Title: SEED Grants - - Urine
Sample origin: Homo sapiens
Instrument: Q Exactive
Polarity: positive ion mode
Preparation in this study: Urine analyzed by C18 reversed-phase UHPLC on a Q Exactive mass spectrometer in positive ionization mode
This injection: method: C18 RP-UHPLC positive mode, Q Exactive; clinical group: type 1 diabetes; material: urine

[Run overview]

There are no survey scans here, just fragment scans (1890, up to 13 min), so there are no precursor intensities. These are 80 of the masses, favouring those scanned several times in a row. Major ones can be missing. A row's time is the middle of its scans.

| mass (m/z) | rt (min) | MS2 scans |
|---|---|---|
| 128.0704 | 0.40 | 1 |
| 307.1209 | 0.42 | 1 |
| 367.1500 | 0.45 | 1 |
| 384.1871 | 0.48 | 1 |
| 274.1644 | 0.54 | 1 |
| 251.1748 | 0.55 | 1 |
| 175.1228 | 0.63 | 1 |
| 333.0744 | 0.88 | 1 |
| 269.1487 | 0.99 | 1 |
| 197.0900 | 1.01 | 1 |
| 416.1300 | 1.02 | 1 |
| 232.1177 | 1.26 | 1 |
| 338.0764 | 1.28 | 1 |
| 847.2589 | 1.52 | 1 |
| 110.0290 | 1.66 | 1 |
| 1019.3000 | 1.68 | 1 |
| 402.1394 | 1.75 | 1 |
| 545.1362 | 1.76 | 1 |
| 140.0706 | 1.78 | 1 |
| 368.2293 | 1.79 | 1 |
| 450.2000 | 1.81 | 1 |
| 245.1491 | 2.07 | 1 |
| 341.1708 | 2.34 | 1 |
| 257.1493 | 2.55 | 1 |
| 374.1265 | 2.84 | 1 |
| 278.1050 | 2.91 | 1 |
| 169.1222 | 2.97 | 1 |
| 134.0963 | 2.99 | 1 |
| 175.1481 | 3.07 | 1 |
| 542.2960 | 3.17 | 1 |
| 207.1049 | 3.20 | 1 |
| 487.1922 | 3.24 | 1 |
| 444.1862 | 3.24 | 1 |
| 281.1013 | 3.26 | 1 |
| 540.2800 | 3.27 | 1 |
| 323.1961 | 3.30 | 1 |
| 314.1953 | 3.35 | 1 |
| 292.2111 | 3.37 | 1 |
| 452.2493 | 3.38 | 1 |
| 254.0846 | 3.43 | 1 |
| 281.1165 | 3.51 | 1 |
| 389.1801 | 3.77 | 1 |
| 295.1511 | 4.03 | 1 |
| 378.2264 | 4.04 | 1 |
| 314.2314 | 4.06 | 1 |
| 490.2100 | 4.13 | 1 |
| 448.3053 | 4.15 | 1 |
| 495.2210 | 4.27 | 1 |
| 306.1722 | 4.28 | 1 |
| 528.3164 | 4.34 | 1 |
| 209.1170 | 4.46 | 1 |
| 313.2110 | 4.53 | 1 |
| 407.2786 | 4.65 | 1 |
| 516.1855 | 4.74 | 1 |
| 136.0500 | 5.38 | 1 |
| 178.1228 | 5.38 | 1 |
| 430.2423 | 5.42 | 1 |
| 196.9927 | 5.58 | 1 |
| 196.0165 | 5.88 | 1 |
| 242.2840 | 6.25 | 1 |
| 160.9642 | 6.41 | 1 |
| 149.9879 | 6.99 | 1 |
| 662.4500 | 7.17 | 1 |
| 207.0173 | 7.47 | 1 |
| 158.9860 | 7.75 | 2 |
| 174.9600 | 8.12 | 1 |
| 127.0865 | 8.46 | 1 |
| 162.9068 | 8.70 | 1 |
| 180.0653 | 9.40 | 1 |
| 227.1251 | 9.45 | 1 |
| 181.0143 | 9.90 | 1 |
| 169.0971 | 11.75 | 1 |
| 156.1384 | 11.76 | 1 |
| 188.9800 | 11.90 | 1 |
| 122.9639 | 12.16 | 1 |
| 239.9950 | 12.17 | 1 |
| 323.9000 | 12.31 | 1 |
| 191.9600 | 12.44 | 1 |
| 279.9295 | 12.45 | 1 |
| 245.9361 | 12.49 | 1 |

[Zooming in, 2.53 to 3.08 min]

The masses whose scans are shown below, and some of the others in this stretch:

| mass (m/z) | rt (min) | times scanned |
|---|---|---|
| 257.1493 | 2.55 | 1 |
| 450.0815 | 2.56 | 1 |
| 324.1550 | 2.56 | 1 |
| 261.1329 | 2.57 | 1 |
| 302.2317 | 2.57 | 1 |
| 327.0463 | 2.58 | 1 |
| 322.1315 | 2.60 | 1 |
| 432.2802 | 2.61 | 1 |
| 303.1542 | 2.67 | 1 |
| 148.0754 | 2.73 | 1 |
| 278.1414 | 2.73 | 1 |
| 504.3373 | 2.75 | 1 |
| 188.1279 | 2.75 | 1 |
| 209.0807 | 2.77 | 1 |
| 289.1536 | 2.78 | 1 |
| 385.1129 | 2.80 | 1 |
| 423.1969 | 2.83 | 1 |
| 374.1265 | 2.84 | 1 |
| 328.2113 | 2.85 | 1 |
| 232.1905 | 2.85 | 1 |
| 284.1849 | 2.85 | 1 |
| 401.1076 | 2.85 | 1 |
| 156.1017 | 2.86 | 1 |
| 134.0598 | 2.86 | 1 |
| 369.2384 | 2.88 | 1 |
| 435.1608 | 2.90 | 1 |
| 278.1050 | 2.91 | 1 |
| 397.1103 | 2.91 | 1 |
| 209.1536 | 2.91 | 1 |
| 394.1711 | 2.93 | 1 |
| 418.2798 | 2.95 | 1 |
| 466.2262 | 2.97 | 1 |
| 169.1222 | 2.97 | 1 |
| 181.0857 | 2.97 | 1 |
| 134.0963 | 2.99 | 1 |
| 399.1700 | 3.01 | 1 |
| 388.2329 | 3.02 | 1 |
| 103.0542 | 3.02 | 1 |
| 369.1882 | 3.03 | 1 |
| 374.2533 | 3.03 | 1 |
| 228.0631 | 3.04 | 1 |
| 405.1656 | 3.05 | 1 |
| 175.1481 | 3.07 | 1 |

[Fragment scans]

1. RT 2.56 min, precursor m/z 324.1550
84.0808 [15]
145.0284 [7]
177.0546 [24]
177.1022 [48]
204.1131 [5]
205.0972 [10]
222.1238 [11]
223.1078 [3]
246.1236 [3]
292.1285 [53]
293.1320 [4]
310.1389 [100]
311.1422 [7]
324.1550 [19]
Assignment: Ion formula probably C15H22N3O5+.
Annotated peaks: 84.0808: C5H10N+; 145.0284: C9H5O2+; 177.0546: C10H9O3+; 177.1022: C10H13N2O+; 204.1131: C11H14N3O+; 205.0972: C11H13N2O2+; 222.1238: C11H16N3O2+; 292.1285: C14H18N3O4+ (loss of CH4O); 310.1389: C14H20N3O5+ (loss of CH2); 324.1550: precursor

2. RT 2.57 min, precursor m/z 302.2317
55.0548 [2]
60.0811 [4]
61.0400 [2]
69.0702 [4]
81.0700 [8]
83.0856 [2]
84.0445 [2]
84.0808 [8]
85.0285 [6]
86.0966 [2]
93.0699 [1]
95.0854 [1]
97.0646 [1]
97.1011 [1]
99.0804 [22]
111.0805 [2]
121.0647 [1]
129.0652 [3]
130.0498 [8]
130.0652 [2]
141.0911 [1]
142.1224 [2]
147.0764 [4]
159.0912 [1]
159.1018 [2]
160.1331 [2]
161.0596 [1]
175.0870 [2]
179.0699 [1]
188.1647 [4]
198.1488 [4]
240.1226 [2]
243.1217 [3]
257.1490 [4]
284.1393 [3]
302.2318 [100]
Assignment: Low-mass fragments fit 160.1331 C8H18NO2+, 159.1018 C8H15O3+, 159.0912 C10H11N2+, 141.0911 C8H13O2+, 130.0498 C5H8NO3+, 111.0805 C7H11O+, 99.0804 C6H11O+, 97.1011 C7H13+, 95.0854 C7H11+, 93.0699 C7H9+, 86.0966 C5H12N+, 85.0285 C4H5O2+, 84.0808 C5H10N+, 84.0445 C4H6NO+, 83.0856 C6H11+, 81.0700 C6H9+, 69.0702 C5H9+, 60.0811 C3H10N+, 55.0548 C4H7+. No formula scored well. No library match.

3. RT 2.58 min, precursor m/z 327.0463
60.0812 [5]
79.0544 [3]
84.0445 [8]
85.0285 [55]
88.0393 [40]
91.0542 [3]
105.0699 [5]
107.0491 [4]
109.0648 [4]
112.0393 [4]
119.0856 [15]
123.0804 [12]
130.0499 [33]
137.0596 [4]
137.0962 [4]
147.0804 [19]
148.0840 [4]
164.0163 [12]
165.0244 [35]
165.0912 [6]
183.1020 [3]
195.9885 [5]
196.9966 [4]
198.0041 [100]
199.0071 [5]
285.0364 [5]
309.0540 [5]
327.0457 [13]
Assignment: Ion formula probably C13H15N2O4S2+.
Annotated peaks: 60.0812: C3H10N+; 84.0445: C4H6NO+; 85.0285: C4H5O2+; 88.0393: C3H6NO2+; 105.0699: C8H9+; 107.0491: C7H7O+; 109.0648: C7H9O+; 119.0856: C9H11+; 123.0804: C8H11O+; 130.0499: C5H8NO3+; 137.0596: C8H9O2+; 147.0804: C10H11O+; 164.0163: C8H6NOS+; 165.0244: C8H7NOS+•; 165.0912: C10H13O2+; 195.9885: C8H6NOS2+; 198.0041: C8H8NOS2+; 285.0364: C11H13N2O3S2+ (loss of C2H2O); 327.0457: precursor

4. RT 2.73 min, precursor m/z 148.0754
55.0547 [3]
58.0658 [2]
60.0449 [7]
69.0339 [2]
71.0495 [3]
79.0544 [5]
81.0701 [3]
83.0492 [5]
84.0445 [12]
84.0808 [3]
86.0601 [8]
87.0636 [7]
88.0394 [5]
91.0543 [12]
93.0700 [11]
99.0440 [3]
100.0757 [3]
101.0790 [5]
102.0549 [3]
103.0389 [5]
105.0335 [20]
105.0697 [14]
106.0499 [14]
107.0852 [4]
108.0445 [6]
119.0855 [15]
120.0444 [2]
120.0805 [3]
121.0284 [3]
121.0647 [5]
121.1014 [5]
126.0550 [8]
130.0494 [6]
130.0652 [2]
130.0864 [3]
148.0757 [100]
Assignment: C9H10NO+; most likely C9H9NO as [M+H]+. No structure assigned.
Chance of each structure for C9H9NO [M+H]+: 2,4-dihydro-1H-isoquinolin-3-one, O=C1Cc2ccccc2CN1 (21%); not listed (79%)
Annotated peaks: 55.0547: C4H7+ (loss of C5H3NO); 60.0449: C2H6NO+ (loss of C7H4); 69.0339: C4H5O+ (loss of C5H5N); 71.0495: C4H7O+ (loss of C5H3N); 79.0544: C6H7+ (loss of C3H3NO); 81.0701: C6H9+ (loss of C3HNO); 83.0492: C5H7O+ (loss of C4H3N); 84.0445: C4H6NO+ (loss of C5H4); 91.0543: C7H7+ (loss of C2H3NO); 93.0700: C7H9+ (loss of C2HNO); 105.0335: C7H5O+ (loss of C2H5N); 105.0697: C8H9+ (loss of HNCO); 108.0445: C6H6NO+ (loss of C3H4); 120.0444: C7H6NO+ (loss of C2H4); 120.0805: C8H10N+ (loss of CO); 121.0647: C8H9O+ (loss of HCN); 130.0652: C9H8N+ (loss of H2O); 148.0757: precursor

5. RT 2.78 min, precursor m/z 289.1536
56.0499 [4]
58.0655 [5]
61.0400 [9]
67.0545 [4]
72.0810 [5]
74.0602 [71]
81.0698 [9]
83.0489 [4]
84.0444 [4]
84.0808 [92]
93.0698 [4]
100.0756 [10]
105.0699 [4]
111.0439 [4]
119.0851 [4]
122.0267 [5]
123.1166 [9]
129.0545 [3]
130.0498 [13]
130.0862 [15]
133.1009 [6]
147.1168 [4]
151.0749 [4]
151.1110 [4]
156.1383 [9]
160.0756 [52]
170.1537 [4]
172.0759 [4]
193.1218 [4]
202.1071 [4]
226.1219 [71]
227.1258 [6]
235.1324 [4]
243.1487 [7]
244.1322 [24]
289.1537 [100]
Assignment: Losses from the precursor: CH3NO to 244.1322. Candidate ion formulas, none certain: C16H21N2O3+, score 0.90. If right, neutral C16H20N2O3, [M+H]+. Assuming C16H21N2O3+: peaks explained: 244.1322 C15H18NO2+, 243.1487 C15H19N2O+, 235.1324 C14H19O3+, 226.1219 C15H16NO+, 172.0759 C11H10NO+, 160.0756 C10H10NO+, 151.0749 C9H11O2+, 147.1168 C11H15+, 133.1009 C10H13+, 130.0862 C6H12NO2+, 130.0498 C5H8NO3+, 123.1166 C9H15+, 119.0851 C9H11+, 105.0699 C8H9+, 100.0756 C5H10NO+, 84.0808 C5H10N+, 81.0698 C6H9+, 74.0602 C3H8NO+, 72.0810 C4H10N+, 67.0545 C5H7+, 58.0655 C3H8N+. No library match.

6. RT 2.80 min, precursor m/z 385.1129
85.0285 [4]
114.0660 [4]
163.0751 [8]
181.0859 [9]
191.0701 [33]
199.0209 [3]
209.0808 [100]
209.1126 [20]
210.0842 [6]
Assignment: C17H21O10+; most likely C17H20O10 as [M+H]+. No structure assigned.
Annotated peaks: 85.0285: C4H5O2+; 163.0751: C10H11O2+; 181.0859: C10H13O3+; 191.0701: C11H11O3+; 209.0808: C11H13O4+

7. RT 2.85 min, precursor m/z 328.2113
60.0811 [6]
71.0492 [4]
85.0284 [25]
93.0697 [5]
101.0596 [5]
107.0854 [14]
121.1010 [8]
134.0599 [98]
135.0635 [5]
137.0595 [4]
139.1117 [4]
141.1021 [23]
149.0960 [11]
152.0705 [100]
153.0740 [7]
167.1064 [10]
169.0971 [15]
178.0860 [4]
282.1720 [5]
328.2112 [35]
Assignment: Composition C17H30NO5+; not identified further. Class: Fatty Acyls. A better scan would help confirm this.
Annotated peaks: 60.0811: C3H10N+; 85.0284: C4H5O2+; 93.0697: C7H9+; 101.0596: C5H9O2+; 107.0854: C8H11+; 121.1010: C9H13+; 134.0599: C8H8NO+; 139.1117: C9H15O+; 149.0960: C10H13O+; 152.0705: C8H10NO2+; 167.1064: C10H15O2+; 328.2112: precursor

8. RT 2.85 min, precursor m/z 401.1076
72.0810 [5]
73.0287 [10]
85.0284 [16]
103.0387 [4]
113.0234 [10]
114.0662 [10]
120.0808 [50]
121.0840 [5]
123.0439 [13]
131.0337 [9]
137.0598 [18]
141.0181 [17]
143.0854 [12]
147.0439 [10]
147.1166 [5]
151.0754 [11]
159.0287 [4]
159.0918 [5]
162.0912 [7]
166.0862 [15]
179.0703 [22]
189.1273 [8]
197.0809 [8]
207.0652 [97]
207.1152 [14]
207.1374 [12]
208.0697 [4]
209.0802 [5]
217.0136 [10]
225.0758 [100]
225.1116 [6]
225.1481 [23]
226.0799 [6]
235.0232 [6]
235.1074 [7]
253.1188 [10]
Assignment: Losses from the precursor: C6H8O6 to 225.0758. Low-mass fragments fit 143.0854 C11H11+, 120.0808 C8H10N+, 113.0234 C5H5O3+, 85.0284 C4H5O2+, 73.0287 C3H5O2+. No formula scored well. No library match.

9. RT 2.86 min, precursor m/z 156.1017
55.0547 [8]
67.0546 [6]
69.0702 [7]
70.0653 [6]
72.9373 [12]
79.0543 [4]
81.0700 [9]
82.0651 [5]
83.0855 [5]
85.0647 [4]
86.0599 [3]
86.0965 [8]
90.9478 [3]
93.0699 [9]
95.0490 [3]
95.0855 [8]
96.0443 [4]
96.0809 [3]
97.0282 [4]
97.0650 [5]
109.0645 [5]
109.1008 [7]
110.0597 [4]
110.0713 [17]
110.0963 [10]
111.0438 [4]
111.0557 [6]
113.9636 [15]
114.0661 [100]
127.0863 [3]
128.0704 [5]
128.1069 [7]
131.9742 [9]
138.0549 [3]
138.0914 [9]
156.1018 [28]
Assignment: Composition C8H14NO2+; not identified further.

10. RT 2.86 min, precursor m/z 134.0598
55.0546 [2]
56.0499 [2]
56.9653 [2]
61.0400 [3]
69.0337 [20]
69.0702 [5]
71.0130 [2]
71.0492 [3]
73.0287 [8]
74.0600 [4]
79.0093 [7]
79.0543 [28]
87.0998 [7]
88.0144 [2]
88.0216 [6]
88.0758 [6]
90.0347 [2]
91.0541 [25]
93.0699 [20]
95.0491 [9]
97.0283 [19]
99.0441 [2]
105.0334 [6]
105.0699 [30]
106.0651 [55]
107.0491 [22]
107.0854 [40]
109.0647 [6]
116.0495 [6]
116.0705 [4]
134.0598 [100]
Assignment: C8H8NO+; most likely C8H7NO as [M+H]+. No structure assigned.
Annotated peaks: 69.0337: C4H5O+ (loss of C4H3N); 79.0543: C6H7+ (loss of C2HNO); 90.0347: C6H4N+ (loss of C2H4O); 91.0541: C7H7+ (loss of HNCO); 95.0491: C6H7O+ (loss of C2HN); 105.0334: C7H5O+ (loss of CH3N); 106.0651: C7H8N+ (loss of CO); 107.0491: C7H7O+ (loss of HCN); 116.0495: C8H6N+ (loss of H2O); 134.0598: precursor

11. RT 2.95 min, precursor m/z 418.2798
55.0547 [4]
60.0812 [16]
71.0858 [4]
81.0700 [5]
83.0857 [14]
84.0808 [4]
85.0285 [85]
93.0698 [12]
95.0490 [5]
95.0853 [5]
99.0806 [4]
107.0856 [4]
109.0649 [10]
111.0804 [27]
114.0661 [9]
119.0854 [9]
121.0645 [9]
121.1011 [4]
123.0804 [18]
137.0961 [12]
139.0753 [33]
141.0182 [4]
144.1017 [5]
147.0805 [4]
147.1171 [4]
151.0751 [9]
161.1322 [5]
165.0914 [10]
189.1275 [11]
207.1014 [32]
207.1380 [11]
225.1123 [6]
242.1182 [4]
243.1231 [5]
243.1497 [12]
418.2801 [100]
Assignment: Tentatively the lipid CAR 14:1;O3 (C21H39NO7, [M+H]+).
Annotated peaks: 55.0547: C4H7+; 60.0812: C3H10N+; 71.0858: C5H11+; 81.0700: C6H9+; 83.0857: C6H11+; 84.0808: C5H10N+; 85.0285: C4H5O2+; 93.0698: C7H9+; 95.0490: C6H7O+; 95.0853: C7H11+; 99.0806: C6H11O+; 107.0856: C8H11+; 109.0649: C7H9O+; 111.0804: C7H11O+; 119.0854: C9H11+; 121.0645: C8H9O+; 121.1011: C9H13+; 123.0804: C8H11O+; 137.0961: C9H13O+; 139.0753: C8H11O2+; 141.0182: C6H5O4+; 144.1017: C7H14NO2+; 147.0805: C10H11O+; 147.1171: C11H15+; 151.0751: C9H11O2+; 161.1322: C12H17+; 165.0914: C10H13O2+; 189.1275: C13H17O+; 207.1014: C12H15O3+; 207.1380: C13H19O2+; 225.1123: C12H17O4+; 243.1231: C12H19O5+; 418.2801: precursor

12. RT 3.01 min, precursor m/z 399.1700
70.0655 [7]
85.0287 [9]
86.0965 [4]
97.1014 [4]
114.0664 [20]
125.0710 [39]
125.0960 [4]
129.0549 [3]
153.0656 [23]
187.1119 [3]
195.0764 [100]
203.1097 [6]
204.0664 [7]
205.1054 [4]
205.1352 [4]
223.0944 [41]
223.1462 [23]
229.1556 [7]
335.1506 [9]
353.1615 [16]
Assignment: Low-mass fragments fit 125.0710 C6H9N2O+, 85.0287 C4H5O2+, 70.0655 C4H8N+. No formula scored well. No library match.

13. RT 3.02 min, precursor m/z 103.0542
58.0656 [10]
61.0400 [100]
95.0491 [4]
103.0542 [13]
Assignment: Composition C8H7+; not identified further. Possibly formed in the source. Much of the strong signal is not assigned to this ion.

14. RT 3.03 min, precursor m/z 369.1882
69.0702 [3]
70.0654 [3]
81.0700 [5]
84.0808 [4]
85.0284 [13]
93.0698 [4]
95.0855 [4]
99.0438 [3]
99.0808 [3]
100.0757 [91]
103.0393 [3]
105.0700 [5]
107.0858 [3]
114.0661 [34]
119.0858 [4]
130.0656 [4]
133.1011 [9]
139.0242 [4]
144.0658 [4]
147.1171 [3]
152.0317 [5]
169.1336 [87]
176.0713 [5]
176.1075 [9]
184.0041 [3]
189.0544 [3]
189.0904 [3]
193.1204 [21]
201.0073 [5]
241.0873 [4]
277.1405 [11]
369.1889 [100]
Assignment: Ion formula probably C19H29O7+. A better scan would help confirm this. Much of the strong signal is not assigned to this ion.

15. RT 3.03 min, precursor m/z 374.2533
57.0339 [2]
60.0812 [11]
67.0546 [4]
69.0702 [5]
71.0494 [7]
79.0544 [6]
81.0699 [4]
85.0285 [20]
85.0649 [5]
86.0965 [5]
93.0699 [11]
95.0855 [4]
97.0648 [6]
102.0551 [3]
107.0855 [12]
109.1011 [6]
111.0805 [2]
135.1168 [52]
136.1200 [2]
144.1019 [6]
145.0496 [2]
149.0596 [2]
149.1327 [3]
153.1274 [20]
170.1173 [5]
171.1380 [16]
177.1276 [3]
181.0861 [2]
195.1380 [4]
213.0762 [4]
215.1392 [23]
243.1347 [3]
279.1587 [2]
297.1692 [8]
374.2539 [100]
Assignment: C19H36NO6+; most likely C19H35NO6 as [M+H]+. No structure assigned.
Annotated peaks: 57.0339: C3H5O+; 60.0812: C3H10N+; 67.0546: C5H7+; 69.0702: C5H9+; 71.0494: C4H7O+; 79.0544: C6H7+; 81.0699: C6H9+; 85.0285: C4H5O2+; 85.0649: C5H9O+; 86.0965: C5H12N+; 93.0699: C7H9+; 95.0855: C7H11+; 97.0648: C6H9O+; 102.0551: C4H8NO2+; 107.0855: C8H11+; 109.1011: C8H13+; 111.0805: C7H11O+; 135.1168: C10H15+; 144.1019: C7H14NO2+; 145.0496: C6H9O4+; 149.1327: C11H17+; 153.1274: C10H17O+; 170.1173: C9H16NO2+; 171.1380: C10H19O2+; 177.1276: C12H17O+; 195.1380: C12H19O2+; 279.1587: C16H23O4+; 297.1692: C16H25O5+; 374.2539: precursor

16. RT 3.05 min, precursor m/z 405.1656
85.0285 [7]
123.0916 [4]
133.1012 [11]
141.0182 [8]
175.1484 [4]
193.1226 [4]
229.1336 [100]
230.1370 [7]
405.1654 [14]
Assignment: Ion formula probably C20H25N2O7+.
Annotated peaks: 85.0285: C4H5O2+; 133.1012: C10H13+; 141.0182: C6H5O4+; 175.1484: C13H19+; 229.1336: C14H17N2O+; 405.1654: precursor

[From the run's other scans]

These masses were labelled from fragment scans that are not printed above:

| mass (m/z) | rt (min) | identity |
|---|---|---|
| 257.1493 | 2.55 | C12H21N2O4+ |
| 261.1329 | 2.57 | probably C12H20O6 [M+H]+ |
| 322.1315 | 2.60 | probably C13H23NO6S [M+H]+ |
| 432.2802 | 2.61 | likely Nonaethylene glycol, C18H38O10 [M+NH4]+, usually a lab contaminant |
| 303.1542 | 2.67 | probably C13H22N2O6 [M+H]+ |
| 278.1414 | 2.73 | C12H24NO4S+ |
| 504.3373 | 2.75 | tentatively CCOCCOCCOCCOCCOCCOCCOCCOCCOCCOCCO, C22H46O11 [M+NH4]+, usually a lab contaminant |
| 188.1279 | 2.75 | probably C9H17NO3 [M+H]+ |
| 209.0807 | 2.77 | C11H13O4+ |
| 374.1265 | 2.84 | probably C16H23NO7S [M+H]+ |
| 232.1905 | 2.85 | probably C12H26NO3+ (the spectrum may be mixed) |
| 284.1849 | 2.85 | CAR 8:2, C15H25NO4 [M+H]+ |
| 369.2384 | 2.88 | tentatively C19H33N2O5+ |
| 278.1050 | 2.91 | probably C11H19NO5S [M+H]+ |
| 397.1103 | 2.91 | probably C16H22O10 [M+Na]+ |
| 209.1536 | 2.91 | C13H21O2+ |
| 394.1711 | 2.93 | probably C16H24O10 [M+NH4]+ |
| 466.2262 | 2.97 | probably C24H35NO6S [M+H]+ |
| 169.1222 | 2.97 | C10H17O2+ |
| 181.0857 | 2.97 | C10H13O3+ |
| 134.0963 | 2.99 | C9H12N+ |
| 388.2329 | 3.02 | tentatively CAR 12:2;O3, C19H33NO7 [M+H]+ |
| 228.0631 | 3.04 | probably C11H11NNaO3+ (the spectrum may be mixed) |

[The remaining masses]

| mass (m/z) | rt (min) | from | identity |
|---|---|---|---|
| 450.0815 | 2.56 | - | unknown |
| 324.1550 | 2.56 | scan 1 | tentatively C15H22N3O5+ |
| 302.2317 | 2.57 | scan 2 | unknown |
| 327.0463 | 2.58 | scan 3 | tentatively C13H15N2O4S2+ |
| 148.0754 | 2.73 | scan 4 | probably C9H9NO [M+H]+ |
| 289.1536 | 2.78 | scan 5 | unknown |
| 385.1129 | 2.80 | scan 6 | probably C17H20O10 [M+H]+ |
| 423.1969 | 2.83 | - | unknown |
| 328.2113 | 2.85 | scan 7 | probably C17H30NO5+ |
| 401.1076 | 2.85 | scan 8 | unknown |
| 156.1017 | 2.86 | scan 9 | probably C8H14NO2+ |
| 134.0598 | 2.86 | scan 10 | probably C8H7NO [M+H]+ |
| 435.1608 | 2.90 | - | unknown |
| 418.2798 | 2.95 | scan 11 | tentatively CAR 14:1;O3, C21H39NO7 [M+H]+, though it lies in a PEG-type series |
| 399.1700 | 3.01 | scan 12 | unknown |
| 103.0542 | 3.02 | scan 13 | probably C8H7+ (the spectrum may be mixed) |
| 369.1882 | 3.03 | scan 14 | tentatively C19H29O7+ (the spectrum may be mixed) |
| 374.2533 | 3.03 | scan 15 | probably C19H35NO6 [M+H]+, in a PEG-type series, so probably a contaminant |
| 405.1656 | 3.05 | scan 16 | tentatively C20H25N2O7+ |
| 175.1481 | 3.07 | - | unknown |